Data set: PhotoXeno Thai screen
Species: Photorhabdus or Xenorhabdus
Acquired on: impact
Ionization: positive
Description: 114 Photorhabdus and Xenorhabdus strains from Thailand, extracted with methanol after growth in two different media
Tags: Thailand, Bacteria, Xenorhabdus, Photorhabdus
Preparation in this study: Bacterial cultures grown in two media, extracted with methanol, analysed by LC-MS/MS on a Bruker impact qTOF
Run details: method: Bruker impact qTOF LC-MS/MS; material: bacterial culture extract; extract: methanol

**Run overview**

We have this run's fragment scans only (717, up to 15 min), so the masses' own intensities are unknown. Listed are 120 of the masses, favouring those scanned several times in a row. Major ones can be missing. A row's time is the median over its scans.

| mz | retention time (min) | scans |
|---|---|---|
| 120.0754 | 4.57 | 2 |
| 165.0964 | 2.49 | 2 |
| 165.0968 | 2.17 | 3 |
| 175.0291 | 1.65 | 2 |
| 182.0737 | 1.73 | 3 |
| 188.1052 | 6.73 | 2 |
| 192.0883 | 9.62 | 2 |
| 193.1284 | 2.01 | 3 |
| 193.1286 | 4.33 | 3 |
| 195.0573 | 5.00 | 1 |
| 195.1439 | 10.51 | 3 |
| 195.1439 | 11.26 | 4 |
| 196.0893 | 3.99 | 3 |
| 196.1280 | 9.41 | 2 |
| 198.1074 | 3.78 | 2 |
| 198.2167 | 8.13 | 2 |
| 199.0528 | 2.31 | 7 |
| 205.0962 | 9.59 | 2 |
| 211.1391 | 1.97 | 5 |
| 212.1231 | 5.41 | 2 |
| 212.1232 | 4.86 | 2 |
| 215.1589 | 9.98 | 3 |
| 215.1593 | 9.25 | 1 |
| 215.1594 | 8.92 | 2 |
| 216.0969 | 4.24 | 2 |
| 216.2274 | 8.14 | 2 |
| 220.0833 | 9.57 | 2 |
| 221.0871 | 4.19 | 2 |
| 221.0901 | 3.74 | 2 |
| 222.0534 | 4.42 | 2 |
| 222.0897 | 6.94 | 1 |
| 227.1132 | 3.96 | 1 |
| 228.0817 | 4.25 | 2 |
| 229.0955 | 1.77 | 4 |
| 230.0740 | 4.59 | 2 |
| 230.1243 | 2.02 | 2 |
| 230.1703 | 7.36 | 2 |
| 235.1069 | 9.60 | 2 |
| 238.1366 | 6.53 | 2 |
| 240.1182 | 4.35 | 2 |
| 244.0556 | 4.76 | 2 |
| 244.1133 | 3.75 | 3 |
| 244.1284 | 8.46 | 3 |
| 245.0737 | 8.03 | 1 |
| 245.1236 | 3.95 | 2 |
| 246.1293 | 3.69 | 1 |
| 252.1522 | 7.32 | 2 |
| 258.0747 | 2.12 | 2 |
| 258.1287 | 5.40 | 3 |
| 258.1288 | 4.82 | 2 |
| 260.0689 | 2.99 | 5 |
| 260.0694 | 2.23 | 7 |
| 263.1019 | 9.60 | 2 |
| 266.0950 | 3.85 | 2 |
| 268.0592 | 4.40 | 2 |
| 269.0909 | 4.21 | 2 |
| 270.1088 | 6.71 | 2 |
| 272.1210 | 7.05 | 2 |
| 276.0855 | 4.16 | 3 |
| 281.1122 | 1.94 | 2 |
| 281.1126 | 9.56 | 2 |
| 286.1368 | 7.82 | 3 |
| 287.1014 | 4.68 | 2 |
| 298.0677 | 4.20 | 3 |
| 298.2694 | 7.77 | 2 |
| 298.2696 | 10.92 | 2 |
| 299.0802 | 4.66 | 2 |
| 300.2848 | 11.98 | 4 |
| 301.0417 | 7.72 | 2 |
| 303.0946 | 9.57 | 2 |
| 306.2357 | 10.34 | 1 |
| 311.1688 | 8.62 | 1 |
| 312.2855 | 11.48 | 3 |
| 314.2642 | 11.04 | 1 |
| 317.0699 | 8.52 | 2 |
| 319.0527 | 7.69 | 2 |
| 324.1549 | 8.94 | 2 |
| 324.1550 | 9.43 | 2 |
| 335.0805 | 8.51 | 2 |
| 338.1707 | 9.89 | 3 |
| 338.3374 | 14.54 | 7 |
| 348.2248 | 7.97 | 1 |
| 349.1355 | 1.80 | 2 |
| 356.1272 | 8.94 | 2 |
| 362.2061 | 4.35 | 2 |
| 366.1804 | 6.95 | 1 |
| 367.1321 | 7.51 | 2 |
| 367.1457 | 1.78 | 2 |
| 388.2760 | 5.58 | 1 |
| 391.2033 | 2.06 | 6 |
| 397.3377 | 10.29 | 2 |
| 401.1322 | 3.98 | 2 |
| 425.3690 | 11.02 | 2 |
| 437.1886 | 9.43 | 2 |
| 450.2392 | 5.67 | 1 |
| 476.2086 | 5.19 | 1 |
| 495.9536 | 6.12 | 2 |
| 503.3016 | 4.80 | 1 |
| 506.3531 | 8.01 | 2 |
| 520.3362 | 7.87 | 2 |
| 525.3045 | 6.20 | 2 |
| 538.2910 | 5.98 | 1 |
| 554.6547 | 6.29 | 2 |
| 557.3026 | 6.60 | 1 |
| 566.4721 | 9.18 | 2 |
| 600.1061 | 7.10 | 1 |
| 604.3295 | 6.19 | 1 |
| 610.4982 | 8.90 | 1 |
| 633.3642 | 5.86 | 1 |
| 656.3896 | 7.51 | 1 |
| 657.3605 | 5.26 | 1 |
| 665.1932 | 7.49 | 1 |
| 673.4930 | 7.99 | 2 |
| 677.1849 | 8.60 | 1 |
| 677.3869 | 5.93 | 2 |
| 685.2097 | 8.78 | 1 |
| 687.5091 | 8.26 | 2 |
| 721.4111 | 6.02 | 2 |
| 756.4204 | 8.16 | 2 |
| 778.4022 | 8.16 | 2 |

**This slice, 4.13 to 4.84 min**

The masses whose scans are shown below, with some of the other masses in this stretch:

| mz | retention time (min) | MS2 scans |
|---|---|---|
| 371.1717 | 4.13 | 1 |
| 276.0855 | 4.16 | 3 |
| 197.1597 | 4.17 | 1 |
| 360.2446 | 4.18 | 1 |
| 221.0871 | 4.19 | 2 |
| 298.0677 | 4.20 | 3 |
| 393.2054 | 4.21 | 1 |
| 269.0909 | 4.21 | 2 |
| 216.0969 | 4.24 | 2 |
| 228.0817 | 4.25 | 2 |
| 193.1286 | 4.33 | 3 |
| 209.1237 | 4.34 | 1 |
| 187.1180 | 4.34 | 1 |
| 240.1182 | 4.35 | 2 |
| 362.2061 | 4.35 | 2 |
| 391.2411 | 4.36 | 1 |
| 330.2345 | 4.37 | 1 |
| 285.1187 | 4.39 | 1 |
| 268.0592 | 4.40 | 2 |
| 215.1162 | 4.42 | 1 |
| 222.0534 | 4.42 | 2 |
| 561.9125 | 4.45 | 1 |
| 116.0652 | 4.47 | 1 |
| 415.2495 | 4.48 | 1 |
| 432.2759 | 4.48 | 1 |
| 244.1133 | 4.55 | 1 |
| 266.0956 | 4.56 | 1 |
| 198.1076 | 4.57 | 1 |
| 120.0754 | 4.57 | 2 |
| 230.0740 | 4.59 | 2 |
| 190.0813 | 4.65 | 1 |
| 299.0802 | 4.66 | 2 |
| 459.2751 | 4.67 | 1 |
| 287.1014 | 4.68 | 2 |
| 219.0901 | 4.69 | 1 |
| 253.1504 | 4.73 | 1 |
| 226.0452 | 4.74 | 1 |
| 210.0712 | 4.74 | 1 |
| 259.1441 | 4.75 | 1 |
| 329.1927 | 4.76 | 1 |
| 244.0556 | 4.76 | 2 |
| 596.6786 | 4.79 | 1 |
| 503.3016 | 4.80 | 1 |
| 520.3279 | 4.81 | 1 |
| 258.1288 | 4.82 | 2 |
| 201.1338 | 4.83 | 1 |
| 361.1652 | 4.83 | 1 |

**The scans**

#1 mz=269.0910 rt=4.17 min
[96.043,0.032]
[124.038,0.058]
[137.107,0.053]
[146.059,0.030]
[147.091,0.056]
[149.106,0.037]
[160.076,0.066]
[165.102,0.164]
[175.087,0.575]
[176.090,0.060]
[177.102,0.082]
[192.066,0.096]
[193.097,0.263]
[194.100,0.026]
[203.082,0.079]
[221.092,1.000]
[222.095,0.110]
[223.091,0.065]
Formula candidates: C15H13N2O3+, score 0.63. Assuming C15H13N2O3+: fragment formulas: 203.082 C11H11N2O2+, 192.066 C10H10NO3+, 160.076 C10H10NO+, 124.038 C6H6NO2+.

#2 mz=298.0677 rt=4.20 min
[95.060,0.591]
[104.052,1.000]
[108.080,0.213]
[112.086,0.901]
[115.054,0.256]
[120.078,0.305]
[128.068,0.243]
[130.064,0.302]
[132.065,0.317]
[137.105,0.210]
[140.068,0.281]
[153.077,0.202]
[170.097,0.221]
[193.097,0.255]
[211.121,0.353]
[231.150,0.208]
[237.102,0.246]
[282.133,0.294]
No confident match or formula.

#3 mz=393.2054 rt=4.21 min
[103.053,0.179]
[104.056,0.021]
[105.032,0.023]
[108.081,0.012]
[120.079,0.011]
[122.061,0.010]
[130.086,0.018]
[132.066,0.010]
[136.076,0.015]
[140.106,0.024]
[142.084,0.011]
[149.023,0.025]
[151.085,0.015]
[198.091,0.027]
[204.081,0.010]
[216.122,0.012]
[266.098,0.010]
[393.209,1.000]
By mass alone: 108.081 C7H10N+.

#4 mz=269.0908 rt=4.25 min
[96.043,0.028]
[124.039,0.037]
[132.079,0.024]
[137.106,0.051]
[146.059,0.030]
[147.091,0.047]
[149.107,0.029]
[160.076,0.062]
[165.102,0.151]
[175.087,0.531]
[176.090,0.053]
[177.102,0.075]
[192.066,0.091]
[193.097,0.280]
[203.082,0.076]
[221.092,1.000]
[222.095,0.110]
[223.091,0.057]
Formula candidates: C15H13N2O3+, score 0.64. Assuming C15H13N2O3+: fragments: 203.082 C11H11N2O2+, 192.066 C10H10NO3+, 160.076 C10H10NO+.

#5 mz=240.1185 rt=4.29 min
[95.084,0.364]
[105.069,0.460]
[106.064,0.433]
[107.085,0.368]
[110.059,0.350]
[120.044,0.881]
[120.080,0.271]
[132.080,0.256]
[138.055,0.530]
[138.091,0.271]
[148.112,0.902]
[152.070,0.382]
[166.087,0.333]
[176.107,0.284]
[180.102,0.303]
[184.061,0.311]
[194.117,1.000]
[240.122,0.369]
C12H18NO4+; most likely C12H17NO4 as [M+H]+. No structure assigned. A better scan would help confirm this. Estimated probability 0.82.
Annotated peaks: 240.122 precursor | 194.117 C11H16NO2+ | 184.061 C8H10NO4+ | 180.102 C10H14NO2+ | 176.107 C11H14NO+ | 166.087 C9H12NO2+ | 152.070 C8H10NO2+ | 148.112 C10H14N+ | 138.091 C8H12NO+ | 138.055 C7H8NO2+ | 132.080 C9H10N+ | 120.080 C8H10N+ | 120.044 C7H6NO+ | 110.059 C6H8NO+ | 107.085 C8H11+ | 106.064 C7H8N+ | 105.069 C8H9+ | 95.084 C7H11+
Possible structures for C12H17NO4 [M+H]+ (probability): 0.13 CC1=C(C(=O)O)C(C(C)C)C(C(=O)O)=C(C)N1 | 0.08 CCCC1C(C(=O)O)=C(C)NC(C)=C1C(=O)O | 0.79 something else

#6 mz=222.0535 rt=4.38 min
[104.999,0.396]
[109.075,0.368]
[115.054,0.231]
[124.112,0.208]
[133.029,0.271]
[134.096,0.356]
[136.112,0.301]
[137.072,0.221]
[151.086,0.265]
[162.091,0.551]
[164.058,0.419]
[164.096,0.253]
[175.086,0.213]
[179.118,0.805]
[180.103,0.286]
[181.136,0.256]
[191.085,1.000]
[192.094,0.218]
No annotation.

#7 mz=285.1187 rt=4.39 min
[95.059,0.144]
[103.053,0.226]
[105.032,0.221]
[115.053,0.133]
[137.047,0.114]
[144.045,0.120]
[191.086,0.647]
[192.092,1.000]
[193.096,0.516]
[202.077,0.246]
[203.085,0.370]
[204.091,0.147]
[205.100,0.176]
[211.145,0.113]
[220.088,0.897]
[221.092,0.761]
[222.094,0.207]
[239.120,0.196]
Likely calcium adduct ion: CaC13H25O2S+. Estimated probability 0.58.

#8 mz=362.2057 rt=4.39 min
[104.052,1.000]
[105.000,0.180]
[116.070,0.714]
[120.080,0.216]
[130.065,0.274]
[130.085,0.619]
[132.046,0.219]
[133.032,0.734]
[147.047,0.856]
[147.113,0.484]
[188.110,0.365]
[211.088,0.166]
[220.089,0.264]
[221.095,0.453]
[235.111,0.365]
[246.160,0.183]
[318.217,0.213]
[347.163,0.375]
Neutral losses: CO2 to 318.217. By mass alone: 116.070 C5H10NO2+.

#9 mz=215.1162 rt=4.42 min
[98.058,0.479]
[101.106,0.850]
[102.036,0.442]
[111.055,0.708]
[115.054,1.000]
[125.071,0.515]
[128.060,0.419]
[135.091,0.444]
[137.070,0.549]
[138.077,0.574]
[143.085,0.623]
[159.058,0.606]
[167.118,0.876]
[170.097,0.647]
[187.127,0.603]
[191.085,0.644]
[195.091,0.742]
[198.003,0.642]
Neutral losses: CH3NO to 170.097, C6H6 to 137.070. Formula candidates: C13H15N2O+, score 0.63. Top candidate: [M+H]+ of C13H14N2O. Assuming C13H15N2O+: assigned product ions: 170.097 C12H12N+, 143.085 C11H11+, 137.070 C7H9N2O+, 135.091 C8H11N2+, 125.071 C6H9N2O+, 115.054 C9H7+, 111.055 C5H7N2O+, 98.058 C5H8NO+.

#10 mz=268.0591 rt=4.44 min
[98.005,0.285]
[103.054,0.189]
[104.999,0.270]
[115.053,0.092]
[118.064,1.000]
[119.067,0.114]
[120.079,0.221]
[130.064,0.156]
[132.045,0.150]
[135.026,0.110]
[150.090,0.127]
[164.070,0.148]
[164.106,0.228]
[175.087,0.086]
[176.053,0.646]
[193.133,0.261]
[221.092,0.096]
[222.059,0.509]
Formula candidates: C12H14NO4S+, score 0.20.

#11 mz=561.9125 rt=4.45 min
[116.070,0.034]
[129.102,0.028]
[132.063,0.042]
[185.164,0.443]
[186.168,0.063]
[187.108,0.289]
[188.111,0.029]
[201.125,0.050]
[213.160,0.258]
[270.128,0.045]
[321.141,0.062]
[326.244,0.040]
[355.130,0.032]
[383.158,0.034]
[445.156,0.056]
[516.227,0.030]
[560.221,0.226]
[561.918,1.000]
By mass alone: 132.063 C5H10NO3+, 116.070 C5H10NO2+.

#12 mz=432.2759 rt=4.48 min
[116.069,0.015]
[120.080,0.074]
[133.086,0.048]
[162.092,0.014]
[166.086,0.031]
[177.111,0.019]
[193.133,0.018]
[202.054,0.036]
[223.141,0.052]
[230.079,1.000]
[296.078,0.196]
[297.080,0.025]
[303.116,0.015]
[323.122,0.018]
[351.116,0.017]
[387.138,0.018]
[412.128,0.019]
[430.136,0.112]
Tentative composition C18H42NO10+. A better scan would help confirm this.

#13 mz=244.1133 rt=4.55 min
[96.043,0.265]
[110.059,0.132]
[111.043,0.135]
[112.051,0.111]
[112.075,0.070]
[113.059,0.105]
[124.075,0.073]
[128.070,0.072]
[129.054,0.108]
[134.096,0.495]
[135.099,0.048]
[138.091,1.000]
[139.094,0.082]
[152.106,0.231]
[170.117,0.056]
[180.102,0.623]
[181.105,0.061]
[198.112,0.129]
Tentative composition C11H18NO5+. The call may need more than this one scan. Estimated probability 0.64.
Annotated peaks: 198.112 C10H16NO3+ | 180.102 C10H14NO2+ | 170.117 C9H16NO2+ | 152.106 C9H14NO+ | 138.091 C8H12NO+ | 134.096 C9H12N+ | 129.054 C6H9O3+ | 128.070 C6H10NO2+ | 124.075 C7H10NO+ | 113.059 C6H9O2+ | 112.075 C6H10NO+ | 111.043 C6H7O2+ | 110.059 C6H8NO+ | 96.043 C5H6NO+

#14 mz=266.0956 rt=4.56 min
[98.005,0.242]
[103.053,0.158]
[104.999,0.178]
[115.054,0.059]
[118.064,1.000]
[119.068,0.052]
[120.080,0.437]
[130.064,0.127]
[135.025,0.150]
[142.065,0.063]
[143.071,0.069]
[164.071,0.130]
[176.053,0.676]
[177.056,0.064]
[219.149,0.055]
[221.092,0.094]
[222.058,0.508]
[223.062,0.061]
Formula candidates: C12H16N3O2S+, score 0.08.

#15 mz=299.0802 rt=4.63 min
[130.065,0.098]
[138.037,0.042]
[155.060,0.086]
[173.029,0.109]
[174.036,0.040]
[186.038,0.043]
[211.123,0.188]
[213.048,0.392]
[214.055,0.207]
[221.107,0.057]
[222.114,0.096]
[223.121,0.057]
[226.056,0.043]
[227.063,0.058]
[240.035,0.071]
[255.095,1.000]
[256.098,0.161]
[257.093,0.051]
Tentative composition C16H15N2O2S+. Estimated probability 0.72.
Annotated peaks: 255.095 C15H15N2S+ | 227.063 C13H11N2S+ | 223.121 C15H15N2+ | 221.107 C15H13N2+ | 213.048 C12H9N2S+ | 211.123 C14H15N2+ | 186.038 C11H8NS+ | 155.060 C10H7N2+ | 138.037 C7H8NS+ | 130.065 C9H8N+

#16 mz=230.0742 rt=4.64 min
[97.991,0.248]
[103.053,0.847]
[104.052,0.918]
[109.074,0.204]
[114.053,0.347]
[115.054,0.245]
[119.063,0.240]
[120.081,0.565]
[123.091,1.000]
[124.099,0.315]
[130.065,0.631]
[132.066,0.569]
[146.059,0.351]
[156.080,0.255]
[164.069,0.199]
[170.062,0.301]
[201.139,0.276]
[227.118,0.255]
Formula candidates: C12H12N3S+, score 0.30.

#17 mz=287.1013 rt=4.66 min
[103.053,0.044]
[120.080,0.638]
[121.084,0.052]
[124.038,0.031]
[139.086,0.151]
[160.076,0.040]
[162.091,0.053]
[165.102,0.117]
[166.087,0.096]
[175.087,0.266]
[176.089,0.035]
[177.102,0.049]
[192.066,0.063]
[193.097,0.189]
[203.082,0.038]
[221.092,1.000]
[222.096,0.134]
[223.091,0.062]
Tentative composition C15H15N2O4+. Estimated probability 0.51.
Annotated peaks: 221.092 C11H13N2O3+ | 192.066 C10H10NO3+ | 175.087 C10H11N2O+ | 166.087 C9H12NO2+ | 162.091 C10H12NO+ | 139.086 C7H11N2O+ | 120.080 C8H10N+ | 103.053 C8H7+

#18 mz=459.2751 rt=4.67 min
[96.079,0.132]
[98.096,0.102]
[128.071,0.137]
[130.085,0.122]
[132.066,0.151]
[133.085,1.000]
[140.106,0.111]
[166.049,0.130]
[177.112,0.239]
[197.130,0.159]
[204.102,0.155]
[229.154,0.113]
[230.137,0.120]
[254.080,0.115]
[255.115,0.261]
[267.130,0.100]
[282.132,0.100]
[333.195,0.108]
Tentative composition C20H43O11+. A better scan would help confirm this.

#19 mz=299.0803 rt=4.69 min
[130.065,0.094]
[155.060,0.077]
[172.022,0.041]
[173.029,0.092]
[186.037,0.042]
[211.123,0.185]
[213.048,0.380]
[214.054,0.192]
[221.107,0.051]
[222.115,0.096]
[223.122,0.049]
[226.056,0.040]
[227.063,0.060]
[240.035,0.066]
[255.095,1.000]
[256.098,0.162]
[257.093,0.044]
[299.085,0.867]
Tentative composition C16H15N2O2S+. Estimated probability 0.72.
Annotated peaks: 299.085 precursor | 255.095 C15H15N2S+ | 227.063 C13H11N2S+ | 223.122 C15H15N2+ | 221.107 C15H13N2+ | 213.048 C12H9N2S+ | 211.123 C14H15N2+ | 186.037 C11H8NS+ | 172.022 C10H6NS+ | 155.060 C10H7N2+ | 130.065 C9H8N+

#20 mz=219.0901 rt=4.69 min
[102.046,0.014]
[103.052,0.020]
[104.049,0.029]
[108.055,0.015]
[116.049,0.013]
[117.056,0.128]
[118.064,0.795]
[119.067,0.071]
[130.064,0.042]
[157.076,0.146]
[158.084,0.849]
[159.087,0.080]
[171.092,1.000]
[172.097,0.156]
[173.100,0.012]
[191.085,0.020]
Tentative composition C15H11N2+.

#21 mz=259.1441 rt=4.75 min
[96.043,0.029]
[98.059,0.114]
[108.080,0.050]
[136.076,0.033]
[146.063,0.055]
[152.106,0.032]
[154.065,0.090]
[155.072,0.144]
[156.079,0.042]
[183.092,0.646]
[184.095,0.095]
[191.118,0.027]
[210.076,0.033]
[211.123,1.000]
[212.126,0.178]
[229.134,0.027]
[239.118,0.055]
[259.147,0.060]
Formula candidates: C15H19N2O2+, score 0.16.

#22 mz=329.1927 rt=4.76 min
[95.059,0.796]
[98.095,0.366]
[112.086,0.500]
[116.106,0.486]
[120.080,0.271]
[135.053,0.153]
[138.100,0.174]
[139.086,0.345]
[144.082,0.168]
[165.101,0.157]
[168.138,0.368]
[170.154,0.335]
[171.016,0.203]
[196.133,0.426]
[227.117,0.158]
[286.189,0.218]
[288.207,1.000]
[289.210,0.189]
Neutral losses: HNCO to 286.189. By mass alone: 98.095 C6H12N+.

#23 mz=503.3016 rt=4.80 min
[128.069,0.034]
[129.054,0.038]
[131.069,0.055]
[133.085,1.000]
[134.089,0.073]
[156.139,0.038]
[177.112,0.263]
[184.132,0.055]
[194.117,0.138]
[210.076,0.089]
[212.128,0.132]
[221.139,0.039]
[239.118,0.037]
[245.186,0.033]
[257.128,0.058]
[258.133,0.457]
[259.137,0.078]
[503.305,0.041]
Likely undecaethylene glycol, OCCOCCOCCOCCOCCOCCOCCOCCOCCOCCOCCO (C22H46O12, [M+H]+). Estimated probability 0.83.
Annotated peaks: 503.305 precursor | 257.128 C20H17+ | 177.112 C8H17O4+ from *CCOCCOCCOCCO | 131.069 C6H11O3+
Possible structures for C22H46O12 [M+H]+ (probability): 0.83 undecaethylene glycol, OCCOCCOCCOCCOCCOCCOCCOCCOCCOCCOCCO | 0.17 something else

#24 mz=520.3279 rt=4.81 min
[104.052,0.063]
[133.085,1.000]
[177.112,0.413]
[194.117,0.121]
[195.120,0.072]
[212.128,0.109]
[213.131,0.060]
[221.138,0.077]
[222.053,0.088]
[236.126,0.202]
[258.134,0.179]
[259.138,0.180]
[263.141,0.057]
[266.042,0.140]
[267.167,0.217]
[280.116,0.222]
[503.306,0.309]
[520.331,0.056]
Appears at about the same time as scan 23, and together they fit one molecule, C22H46O12, as [M+H]+ there and [M+NH4]+ here. That would make the ion C22H50NO12+.
Annotated peaks: 520.331 precursor | 503.306 C22H47O12+ | 280.116 C14H18NO5+ | 263.141 C19H19O+ | 258.134 C12H20NO5+ | 236.126 C13H18NO3+ | 221.138 C10H21O5+ | 212.128 C11H18NO3+ | 195.120 C8H19O5+ | 194.117 C11H16NO2+ | 177.112 C8H17O4+

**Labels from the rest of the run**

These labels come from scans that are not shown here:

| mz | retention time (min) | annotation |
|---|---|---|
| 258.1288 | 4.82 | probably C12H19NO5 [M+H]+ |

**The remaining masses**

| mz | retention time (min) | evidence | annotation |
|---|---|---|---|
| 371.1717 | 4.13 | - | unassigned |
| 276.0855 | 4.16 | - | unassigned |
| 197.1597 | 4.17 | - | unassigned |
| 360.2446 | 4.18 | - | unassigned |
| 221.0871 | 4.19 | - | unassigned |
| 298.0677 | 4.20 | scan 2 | unassigned |
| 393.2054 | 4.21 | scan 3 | unassigned |
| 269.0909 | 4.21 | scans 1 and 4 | unassigned |
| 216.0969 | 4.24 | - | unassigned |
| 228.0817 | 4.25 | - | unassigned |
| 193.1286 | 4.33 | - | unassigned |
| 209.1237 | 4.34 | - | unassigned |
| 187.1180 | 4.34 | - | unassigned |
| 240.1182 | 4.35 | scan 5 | probably C12H17NO4 [M+H]+ |
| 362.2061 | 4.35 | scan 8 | unassigned |
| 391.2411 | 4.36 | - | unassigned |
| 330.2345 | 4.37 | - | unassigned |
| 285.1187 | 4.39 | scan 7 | probably a calcium adduct ion |
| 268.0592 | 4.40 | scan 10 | unassigned |
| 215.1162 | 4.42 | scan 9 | unassigned |
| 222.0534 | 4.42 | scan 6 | unassigned |
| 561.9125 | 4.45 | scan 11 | unassigned |
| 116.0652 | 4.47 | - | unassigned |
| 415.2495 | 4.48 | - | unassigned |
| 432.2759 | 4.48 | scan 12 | tentatively C18H42NO10+ |
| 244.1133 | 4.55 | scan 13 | tentatively C11H18NO5+ |
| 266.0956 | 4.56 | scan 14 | unassigned |
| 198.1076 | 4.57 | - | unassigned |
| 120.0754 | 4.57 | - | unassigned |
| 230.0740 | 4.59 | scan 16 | unassigned |
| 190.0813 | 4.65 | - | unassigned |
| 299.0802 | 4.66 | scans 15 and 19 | tentatively C16H15N2O2S+ |
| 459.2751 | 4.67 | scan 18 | tentatively C20H43O11+ |
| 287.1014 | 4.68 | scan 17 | tentatively C15H15N2O4+ |
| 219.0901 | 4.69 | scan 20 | tentatively C15H11N2+ |
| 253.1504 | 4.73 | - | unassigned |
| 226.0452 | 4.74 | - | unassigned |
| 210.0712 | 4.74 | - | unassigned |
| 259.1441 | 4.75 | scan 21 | unassigned |
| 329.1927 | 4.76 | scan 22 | unassigned |
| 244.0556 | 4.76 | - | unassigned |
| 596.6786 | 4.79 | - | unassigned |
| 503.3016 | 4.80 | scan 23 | likely undecaethylene glycol, C22H46O12 [M+H]+, usually a lab contaminant |
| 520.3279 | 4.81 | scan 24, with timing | probably [M+NH4]+ of the molecule that gives 503.3016 (likely undecaethylene glycol), usually a lab contaminant |
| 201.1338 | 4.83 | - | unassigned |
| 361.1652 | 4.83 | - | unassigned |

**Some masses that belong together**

- At 4.80 min, 2 masses probably come from one molecule, likely undecaethylene glycol (C22H46O12), usually a lab contaminant: 503.3016 [M+H]+ and 520.3279 [M+NH4]+.